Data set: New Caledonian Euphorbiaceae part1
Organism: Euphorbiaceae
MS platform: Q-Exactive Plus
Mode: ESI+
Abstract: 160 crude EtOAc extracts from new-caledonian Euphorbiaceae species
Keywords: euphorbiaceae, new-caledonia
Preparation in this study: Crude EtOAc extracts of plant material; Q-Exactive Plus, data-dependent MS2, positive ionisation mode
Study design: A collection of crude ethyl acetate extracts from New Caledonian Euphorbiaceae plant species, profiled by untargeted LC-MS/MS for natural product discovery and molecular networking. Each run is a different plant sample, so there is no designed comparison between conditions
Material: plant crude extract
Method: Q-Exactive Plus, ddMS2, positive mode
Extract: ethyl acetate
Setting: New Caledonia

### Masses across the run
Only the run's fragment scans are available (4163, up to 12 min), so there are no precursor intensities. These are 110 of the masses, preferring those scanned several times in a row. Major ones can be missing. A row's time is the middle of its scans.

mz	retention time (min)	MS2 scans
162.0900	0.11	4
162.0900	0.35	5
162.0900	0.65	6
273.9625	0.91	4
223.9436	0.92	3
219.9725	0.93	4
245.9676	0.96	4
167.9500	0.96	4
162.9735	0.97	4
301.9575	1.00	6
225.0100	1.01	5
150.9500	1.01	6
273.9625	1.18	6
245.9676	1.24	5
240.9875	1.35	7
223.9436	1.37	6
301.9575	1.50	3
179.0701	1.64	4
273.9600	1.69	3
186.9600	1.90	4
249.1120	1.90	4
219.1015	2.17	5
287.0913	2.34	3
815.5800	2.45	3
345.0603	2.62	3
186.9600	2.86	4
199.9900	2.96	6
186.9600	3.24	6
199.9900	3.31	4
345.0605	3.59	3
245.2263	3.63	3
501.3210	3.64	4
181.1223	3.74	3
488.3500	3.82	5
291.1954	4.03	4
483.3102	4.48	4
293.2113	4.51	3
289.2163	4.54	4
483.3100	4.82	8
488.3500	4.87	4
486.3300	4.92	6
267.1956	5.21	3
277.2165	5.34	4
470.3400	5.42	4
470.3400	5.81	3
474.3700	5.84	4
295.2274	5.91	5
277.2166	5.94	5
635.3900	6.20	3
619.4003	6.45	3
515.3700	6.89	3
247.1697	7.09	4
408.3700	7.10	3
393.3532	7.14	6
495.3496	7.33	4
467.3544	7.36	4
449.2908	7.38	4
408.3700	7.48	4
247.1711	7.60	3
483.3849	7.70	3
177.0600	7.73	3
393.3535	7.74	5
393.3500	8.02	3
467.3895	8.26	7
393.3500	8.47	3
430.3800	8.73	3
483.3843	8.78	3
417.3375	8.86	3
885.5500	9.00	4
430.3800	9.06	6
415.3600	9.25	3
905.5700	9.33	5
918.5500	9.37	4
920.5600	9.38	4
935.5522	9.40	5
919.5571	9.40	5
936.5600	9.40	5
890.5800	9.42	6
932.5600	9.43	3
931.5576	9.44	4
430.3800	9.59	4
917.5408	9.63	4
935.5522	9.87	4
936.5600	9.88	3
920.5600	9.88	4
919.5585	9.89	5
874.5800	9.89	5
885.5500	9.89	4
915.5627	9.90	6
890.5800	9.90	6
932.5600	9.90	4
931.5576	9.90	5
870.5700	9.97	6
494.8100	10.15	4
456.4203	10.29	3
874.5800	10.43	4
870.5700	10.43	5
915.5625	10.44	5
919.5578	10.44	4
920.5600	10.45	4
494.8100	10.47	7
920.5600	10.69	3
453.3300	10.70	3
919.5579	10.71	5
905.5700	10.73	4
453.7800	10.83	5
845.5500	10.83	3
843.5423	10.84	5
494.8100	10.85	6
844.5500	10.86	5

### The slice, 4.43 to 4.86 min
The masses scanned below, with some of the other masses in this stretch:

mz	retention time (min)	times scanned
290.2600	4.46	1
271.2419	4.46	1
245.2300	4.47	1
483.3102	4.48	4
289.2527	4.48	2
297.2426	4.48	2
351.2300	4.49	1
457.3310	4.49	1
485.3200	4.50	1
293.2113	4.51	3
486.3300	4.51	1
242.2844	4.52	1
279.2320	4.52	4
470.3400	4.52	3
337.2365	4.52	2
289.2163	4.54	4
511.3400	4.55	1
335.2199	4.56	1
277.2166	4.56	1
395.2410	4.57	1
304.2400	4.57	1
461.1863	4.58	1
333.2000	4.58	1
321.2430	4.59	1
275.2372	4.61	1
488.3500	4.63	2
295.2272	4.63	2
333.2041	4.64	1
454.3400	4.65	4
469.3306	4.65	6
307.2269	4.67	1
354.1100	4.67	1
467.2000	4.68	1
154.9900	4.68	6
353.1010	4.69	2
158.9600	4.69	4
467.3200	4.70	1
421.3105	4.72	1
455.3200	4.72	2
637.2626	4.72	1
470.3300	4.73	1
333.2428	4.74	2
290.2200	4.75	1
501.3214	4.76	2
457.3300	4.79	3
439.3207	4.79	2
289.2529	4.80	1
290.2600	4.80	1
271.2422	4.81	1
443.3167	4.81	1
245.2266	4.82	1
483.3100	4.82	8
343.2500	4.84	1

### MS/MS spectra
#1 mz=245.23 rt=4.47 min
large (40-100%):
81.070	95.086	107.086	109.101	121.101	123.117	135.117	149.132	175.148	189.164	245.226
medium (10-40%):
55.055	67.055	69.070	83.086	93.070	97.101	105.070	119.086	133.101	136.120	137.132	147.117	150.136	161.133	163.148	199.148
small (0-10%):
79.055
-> Possibly a dimer of the ion at 123.117. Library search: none. No confident formula.

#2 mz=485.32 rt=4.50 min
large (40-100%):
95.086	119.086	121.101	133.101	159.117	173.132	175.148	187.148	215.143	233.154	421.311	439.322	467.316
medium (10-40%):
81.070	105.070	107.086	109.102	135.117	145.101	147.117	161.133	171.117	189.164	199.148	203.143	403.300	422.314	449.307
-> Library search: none. No confident formula. Fragments with one fitting formula: 171.117 C13H15+, 119.086 C9H11+, 109.102 C8H13+, 107.086 C8H11+, 105.070 C8H9+, 95.086 C7H11+, 81.070 C6H9+.

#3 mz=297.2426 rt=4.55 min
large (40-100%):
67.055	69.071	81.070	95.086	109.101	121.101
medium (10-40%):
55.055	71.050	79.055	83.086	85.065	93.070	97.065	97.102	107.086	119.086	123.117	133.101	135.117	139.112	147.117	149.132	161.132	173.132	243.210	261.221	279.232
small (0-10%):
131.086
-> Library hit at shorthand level: FA 18:2;O | C18H32O3 | [M+H]+.
Peaks: m/z 279.232 C18H31O2+; m/z 261.221 C18H29O+; m/z 243.210 C18H27+; m/z 139.112 C9H15O+; m/z 131.086 C10H11+; m/z 119.086 C9H11+; m/z 109.101 C8H13+; m/z 107.086 C8H11+; m/z 97.102 C7H13+; m/z 97.065 C6H9O+; m/z 95.086 C7H11+; m/z 93.070 C7H9+; m/z 85.065 C5H9O+; m/z 83.086 C6H11+; m/z 81.070 C6H9+; m/z 79.055 C6H7+; m/z 71.050 C4H7O+; m/z 69.071 C5H9+; m/z 67.055 C5H7+; m/z 55.055 C4H7+

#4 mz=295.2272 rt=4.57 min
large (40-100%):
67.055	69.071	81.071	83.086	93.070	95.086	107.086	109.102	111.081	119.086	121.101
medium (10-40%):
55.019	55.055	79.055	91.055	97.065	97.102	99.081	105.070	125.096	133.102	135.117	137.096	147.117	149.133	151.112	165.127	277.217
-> C18H30O3, seen as [M+H]+: FA 18:3;O.
Peaks: m/z 277.217 C18H29O2+; m/z 165.127 C11H17O+; m/z 151.112 C10H15O+; m/z 137.096 C9H13O+; m/z 125.096 C8H13O+; m/z 119.086 C9H11+; m/z 109.102 C8H13+; m/z 107.086 C8H11+; m/z 105.070 C8H9+; m/z 99.081 C6H11O+; m/z 97.102 C7H13+; m/z 97.065 C6H9O+; m/z 95.086 C7H11+; m/z 93.070 C7H9+; m/z 91.055 C7H7+; m/z 83.086 C6H11+; m/z 81.071 C6H9+; m/z 79.055 C6H7+; m/z 69.071 C5H9+; m/z 67.055 C5H7+; m/z 55.055 C4H7+

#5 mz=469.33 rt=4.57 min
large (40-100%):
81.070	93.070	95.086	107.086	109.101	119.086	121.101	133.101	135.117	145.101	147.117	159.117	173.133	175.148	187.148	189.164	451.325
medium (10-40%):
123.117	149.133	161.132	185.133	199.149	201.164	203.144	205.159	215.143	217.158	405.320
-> [M+H]+ of C30H44O4; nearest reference C1CC2(C)C(CCC3(C)C2C(=O)CC2=C4CC(C)(C(=O)O)CCC4(C)CCC23C)C(C)(C)C1=O, or a close isomer.
Peaks: m/z 217.158 C15H21O+; m/z 215.143 C15H19O+; m/z 199.149 C15H19+; m/z 189.164 C14H21+; m/z 187.148 C14H19+; m/z 119.086 C9H11+; m/z 109.101 C8H13+; m/z 107.086 C8H11+; m/z 95.086 C7H11+; m/z 93.070 C7H9+; m/z 81.070 C6H9+

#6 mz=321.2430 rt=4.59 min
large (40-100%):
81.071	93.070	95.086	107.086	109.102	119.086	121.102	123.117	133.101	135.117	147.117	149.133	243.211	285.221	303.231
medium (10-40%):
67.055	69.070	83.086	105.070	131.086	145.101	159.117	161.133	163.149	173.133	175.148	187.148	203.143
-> Level 3: C20H34O4 | [M+H-H2O]+ | aphidicolin or isomer | CC1(CO)C(O)CCC2(C)C1CCC1CC3CC12CCC3(O)CO.
Peaks: m/z 285.221 C20H29O+; m/z 187.148 C14H19+; m/z 131.086 C10H11+; m/z 119.086 C9H11+; m/z 109.102 C8H13+; m/z 107.086 C8H11+; m/z 105.070 C8H9+; m/z 95.086 C7H11+; m/z 93.070 C7H9+; m/z 83.086 C6H11+; m/z 81.071 C6H9+; m/z 69.070 C5H9+; m/z 67.055 C5H7+

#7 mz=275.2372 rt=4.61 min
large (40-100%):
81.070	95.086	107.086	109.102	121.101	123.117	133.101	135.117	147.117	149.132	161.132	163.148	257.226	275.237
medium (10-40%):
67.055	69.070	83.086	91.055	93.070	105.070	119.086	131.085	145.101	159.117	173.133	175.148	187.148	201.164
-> Putatively 14-(hydroxymethyl)-5,9-dimethyltetracyclo[11.2.1.0,.0,]hexadecan-5-ol (C19H32O2, [M+H-H2O]+): CC1(O)CCCC2(C)C1CCC13CC(CO)C(CCC12)C3.
Peaks: m/z 275.237 precursor; m/z 257.226 C19H29+; m/z 201.164 C15H21+; m/z 187.148 C14H19+; m/z 131.085 C10H11+; m/z 119.086 C9H11+; m/z 109.102 C8H13+; m/z 107.086 C8H11+; m/z 105.070 C8H9+; m/z 95.086 C7H11+; m/z 93.070 C7H9+; m/z 91.055 C7H7+; m/z 81.070 C6H9+

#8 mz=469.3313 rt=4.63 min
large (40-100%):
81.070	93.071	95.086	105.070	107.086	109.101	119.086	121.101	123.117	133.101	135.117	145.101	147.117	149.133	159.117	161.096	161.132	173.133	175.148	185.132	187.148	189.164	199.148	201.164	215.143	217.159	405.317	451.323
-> Level 3: C30H44O4 | [M+H]+ | CC1(C(=O)O)CCC2(C)CCC3(C)C(=C2C1)CC(=O)C1C2(C)CCC(=O)C(C)(C)C2CCC13C or isomer.
Peaks: m/z 451.323 C30H43O3+; m/z 217.159 C15H21O+; m/z 215.143 C15H19O+; m/z 199.148 C15H19+; m/z 189.164 C14H21+; m/z 187.148 C14H19+; m/z 161.096 C11H13O+; m/z 119.086 C9H11+; m/z 109.101 C8H13+; m/z 107.086 C8H11+; m/z 105.070 C8H9+; m/z 95.086 C7H11+; m/z 93.071 C7H9+; m/z 81.070 C6H9+

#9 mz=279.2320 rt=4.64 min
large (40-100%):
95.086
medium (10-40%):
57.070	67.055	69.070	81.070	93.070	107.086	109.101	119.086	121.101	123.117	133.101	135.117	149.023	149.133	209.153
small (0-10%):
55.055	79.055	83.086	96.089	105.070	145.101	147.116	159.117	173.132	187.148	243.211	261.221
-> FA 18:2;O, C18H32O3, [M+H-H2O]+ (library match).
Peaks: m/z 261.221 C18H29O+; m/z 119.086 C9H11+; m/z 109.101 C8H13+; m/z 107.086 C8H11+; m/z 105.070 C8H9+; m/z 95.086 C7H11+; m/z 93.070 C7H9+; m/z 83.086 C6H11+; m/z 81.070 C6H9+; m/z 79.055 C6H7+; m/z 69.070 C5H9+; m/z 67.055 C5H7+; m/z 57.070 C4H9+; m/z 55.055 C4H7+

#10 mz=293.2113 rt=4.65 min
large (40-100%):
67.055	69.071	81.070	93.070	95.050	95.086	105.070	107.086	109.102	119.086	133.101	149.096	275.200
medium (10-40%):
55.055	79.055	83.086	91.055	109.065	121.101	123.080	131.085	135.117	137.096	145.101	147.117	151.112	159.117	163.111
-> [M+H-H2O]+ of FA 18:3;O2, C18H30O4; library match, given at the level the spectrum supports.
Peaks: m/z 275.200 C18H27O2+; m/z 163.111 C11H15O+; m/z 151.112 C10H15O+; m/z 149.096 C10H13O+; m/z 137.096 C9H13O+; m/z 131.085 C10H11+; m/z 123.080 C8H11O+; m/z 119.086 C9H11+; m/z 109.102 C8H13+; m/z 109.065 C7H9O+; m/z 107.086 C8H11+; m/z 105.070 C8H9+; m/z 95.086 C7H11+; m/z 95.050 C6H7O+; m/z 93.070 C7H9+; m/z 91.055 C7H7+; m/z 83.086 C6H11+; m/z 81.070 C6H9+; m/z 79.055 C6H7+; m/z 69.071 C5H9+; m/z 67.055 C5H7+; m/z 55.055 C4H7+

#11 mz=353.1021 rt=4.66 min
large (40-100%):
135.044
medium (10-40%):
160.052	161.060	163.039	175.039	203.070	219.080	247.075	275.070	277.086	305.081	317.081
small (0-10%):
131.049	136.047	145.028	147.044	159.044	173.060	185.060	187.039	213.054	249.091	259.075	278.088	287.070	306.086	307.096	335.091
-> Formula C20H16O6, ion [M+H]+. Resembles Savinin (O=C1OCC(Cc2ccc3c(c2)OCO3)C1=Cc1ccc2c(c1)OCO2) but not peak for peak; possibly an isomer.
Peaks: m/z 317.081 C20H13O4+; m/z 305.081 C19H13O4+; m/z 287.070 C19H11O3+; m/z 277.086 C18H13O3+; m/z 275.070 C18H11O3+; m/z 259.075 C18H11O2+; m/z 249.091 C17H13O2+; m/z 247.075 C17H11O2+; m/z 219.080 C16H11O+; m/z 185.060 C12H9O2+; m/z 175.039 C10H7O3+; m/z 173.060 C11H9O2+; m/z 163.039 C9H7O3+; m/z 161.060 C10H9O2+; m/z 160.052 C10H8O2+•; m/z 159.044 C10H7O2+; m/z 147.044 C9H7O2+; m/z 145.028 C9H5O2+; m/z 135.044 C8H7O2+; m/z 131.049 C9H7O+

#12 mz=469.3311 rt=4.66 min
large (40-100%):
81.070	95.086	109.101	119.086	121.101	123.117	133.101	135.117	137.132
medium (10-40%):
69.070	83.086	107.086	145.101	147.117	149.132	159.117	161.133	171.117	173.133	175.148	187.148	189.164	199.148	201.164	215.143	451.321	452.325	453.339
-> [M+H]+ of C30H44O4; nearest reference CC1(C(=O)O)CCC2(C)CCC3(C)C(=C2C1)CC(=O)C1C2(C)CCC(=O)C(C)(C)C2CCC13C, or a close isomer.
Peaks: m/z 451.321 C30H43O3+; m/z 215.143 C15H19O+; m/z 199.148 C15H19+; m/z 189.164 C14H21+; m/z 187.148 C14H19+; m/z 171.117 C13H15+; m/z 119.086 C9H11+; m/z 109.101 C8H13+; m/z 107.086 C8H11+; m/z 95.086 C7H11+; m/z 81.070 C6H9+; m/z 69.070 C5H9+

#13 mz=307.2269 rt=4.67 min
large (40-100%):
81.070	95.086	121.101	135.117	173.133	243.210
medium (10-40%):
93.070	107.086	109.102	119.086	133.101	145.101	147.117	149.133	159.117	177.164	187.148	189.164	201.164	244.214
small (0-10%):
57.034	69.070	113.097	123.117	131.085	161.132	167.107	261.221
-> [M+H]+ of C19H30O3. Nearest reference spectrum Oxandrolone, CC12COC(=O)CC1CCC1C2CCC2(C)C1CCC2(C)O; the fit is partial, so an isomer is as likely.
Peaks: m/z 189.164 C14H21+; m/z 187.148 C14H19+; m/z 131.085 C10H11+; m/z 119.086 C9H11+; m/z 109.102 C8H13+; m/z 107.086 C8H11+; m/z 95.086 C7H11+; m/z 93.070 C7H9+; m/z 81.070 C6H9+; m/z 69.070 C5H9+

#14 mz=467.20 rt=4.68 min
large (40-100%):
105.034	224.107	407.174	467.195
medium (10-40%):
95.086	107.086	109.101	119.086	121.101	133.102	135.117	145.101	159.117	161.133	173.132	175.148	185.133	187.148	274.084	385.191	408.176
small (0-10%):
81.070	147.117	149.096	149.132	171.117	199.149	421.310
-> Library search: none. No confident formula. Fragments with one fitting formula: 171.117 C13H15+, 119.086 C9H11+, 109.101 C8H13+, 107.086 C8H11+, 95.086 C7H11+, 81.070 C6H9+.

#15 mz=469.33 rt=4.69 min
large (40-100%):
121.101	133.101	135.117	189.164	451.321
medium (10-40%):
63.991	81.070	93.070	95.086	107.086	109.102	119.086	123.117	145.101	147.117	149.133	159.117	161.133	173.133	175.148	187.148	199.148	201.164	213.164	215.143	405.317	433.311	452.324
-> [M+H]+ of C30H44O4; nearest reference CC1(C(=O)O)CCC2(C)CCC3(C)C(=C2C1)CC(=O)C1C2(C)CCC(=O)C(C)(C)C2CCC13C, or a close isomer.
Peaks: m/z 451.321 C30H43O3+; m/z 215.143 C15H19O+; m/z 199.148 C15H19+; m/z 189.164 C14H21+; m/z 187.148 C14H19+; m/z 119.086 C9H11+; m/z 109.102 C8H13+; m/z 107.086 C8H11+; m/z 95.086 C7H11+; m/z 93.070 C7H9+; m/z 81.070 C6H9+

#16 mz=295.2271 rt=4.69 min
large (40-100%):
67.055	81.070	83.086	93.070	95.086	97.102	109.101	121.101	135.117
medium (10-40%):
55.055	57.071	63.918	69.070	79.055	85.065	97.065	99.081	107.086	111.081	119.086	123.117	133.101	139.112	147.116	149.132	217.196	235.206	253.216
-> Tentative: FA 18:3;O (C18H30O3, [M+H]+).
Peaks: m/z 119.086 C9H11+; m/z 109.101 C8H13+; m/z 107.086 C8H11+; m/z 99.081 C6H11O+; m/z 97.102 C7H13+; m/z 97.065 C6H9O+; m/z 95.086 C7H11+; m/z 93.070 C7H9+; m/z 83.086 C6H11+; m/z 81.070 C6H9+; m/z 79.055 C6H7+; m/z 69.070 C5H9+; m/z 67.055 C5H7+; m/z 57.071 C4H9+; m/z 55.055 C4H7+

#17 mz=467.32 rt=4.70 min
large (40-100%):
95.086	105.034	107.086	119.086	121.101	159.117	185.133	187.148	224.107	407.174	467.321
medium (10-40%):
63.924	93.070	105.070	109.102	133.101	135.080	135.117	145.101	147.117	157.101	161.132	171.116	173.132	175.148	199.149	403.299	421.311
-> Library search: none. No confident formula. Fragments with one fitting formula: 171.116 C13H15+, 157.101 C12H13+, 119.086 C9H11+, 109.102 C8H13+, 107.086 C8H11+, 105.070 C8H9+, 95.086 C7H11+, 93.070 C7H9+.

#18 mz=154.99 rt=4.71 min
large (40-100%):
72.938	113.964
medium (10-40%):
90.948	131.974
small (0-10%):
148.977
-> Reads as inorganic or metal-containing ion. Estimated probability 0.80.

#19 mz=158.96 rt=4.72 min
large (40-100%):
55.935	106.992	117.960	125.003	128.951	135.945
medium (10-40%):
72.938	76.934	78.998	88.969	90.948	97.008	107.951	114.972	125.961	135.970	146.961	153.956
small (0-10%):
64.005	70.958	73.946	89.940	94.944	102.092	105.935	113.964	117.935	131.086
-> Reads as inorganic or metal-containing ion. Estimated probability 0.80.

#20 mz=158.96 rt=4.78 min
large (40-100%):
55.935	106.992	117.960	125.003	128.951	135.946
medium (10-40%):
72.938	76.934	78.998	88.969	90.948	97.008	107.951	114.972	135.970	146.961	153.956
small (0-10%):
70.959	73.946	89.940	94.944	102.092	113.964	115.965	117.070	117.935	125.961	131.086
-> Reads as calcium adduct ion (CaC4H2NO2Na+). Estimated probability 0.69.

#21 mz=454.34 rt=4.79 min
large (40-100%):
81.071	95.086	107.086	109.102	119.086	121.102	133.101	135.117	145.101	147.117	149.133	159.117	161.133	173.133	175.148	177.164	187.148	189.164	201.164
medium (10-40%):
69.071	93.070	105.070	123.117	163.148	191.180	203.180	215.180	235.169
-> Ion formula C30H45O3+; adduct and structure open. What was isolated is the M+1 isotope of that ion. Estimated probability 0.94.

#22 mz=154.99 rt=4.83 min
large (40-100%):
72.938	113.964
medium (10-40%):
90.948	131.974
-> Reads as inorganic or metal-containing ion. Estimated probability 0.80.

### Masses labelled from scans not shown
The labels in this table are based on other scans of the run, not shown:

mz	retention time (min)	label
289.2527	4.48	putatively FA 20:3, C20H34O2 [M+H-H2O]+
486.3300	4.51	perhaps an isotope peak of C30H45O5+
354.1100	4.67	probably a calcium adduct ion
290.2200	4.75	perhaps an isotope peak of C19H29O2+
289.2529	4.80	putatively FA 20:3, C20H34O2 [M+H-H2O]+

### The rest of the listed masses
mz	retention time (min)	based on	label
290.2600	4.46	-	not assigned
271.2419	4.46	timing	probably [M+H-2H2O]+ of the molecule that gives 289.2527 (putatively FA 20:3)
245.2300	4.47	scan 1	not assigned
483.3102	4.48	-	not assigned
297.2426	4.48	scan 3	putatively FA 18:2;O, C18H32O3 [M+H]+
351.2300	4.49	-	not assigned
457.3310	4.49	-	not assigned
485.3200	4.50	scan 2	not assigned
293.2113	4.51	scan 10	putatively FA 18:3;O2, C18H30O4 [M+H-H2O]+
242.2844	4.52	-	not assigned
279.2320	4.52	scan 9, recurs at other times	putatively FA 18:2;O, C18H32O3 [M+H-H2O]+ (perhaps background, or a peak's tail)
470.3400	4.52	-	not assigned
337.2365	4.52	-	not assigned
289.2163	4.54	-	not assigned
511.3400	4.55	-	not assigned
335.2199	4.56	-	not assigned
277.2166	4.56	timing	probably [M+H-H2O]+ of the molecule that gives 295.2272 (putatively FA 18:3;O)
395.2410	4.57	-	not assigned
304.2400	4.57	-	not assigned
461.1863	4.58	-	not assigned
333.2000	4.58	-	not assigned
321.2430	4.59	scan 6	tentatively aphidicolin or an isomer, C20H34O4 [M+H-H2O]+
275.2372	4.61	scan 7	putatively 14-(hydroxymethyl)-5,9-dimethyltetracyclo[11.2.1.0,.0,]hexadecan-5-ol, C19H32O2 [M+H-H2O]+
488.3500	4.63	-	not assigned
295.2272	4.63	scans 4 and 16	putatively FA 18:3;O, C18H30O3 [M+H]+
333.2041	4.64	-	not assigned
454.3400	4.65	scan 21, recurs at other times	perhaps an isotope peak of C30H45O3+ (perhaps background, or a peak's tail)
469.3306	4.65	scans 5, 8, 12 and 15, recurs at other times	tentatively CC1(C(=O)O)CCC2(C)CCC3(C)C(=C2C1)CC(=O)C1C2(C)CCC(=O)C(C)(C)C2CCC13C or an isomer, C30H44O4 [M+H]+ (perhaps background, or a peak's tail)
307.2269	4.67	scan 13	tentatively Oxandrolone or an isomer, C19H30O3 [M+H]+
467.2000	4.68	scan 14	not assigned
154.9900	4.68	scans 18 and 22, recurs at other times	probably an inorganic or metal-containing ion (perhaps background, or a peak's tail)
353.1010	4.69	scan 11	tentatively Savinin or an isomer, C20H16O6 [M+H]+
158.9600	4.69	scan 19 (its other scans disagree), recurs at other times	probably an inorganic or metal-containing ion (perhaps background, or a peak's tail)
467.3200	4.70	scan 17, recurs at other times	not assigned (perhaps background, or a peak's tail)
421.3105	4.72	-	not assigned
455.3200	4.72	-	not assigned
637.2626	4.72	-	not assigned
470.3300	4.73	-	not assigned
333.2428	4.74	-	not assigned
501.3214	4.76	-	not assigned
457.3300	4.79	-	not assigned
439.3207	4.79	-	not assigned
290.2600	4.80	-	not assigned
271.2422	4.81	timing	probably [M+H-2H2O]+ of the molecule that gives 289.2529 (putatively FA 20:3)
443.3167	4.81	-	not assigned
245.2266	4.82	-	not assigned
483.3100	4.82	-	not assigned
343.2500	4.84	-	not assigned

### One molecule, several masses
- At 4.48 min, 2 masses probably come from one molecule, putatively FA 20:3 (C20H34O2): 289.2527 [M+H-H2O]+ and 271.2419 [M+H-2H2O]+.
- At 4.63 min, 2 masses probably come from one molecule, putatively FA 18:3;O (C18H30O3): 295.2272 [M+H]+ and 277.2166 [M+H-H2O]+.
- At 4.80 min, 2 masses probably come from one molecule, putatively FA 20:3 (C20H34O2): 289.2529 [M+H-H2O]+ and 271.2422 [M+H-2H2O]+.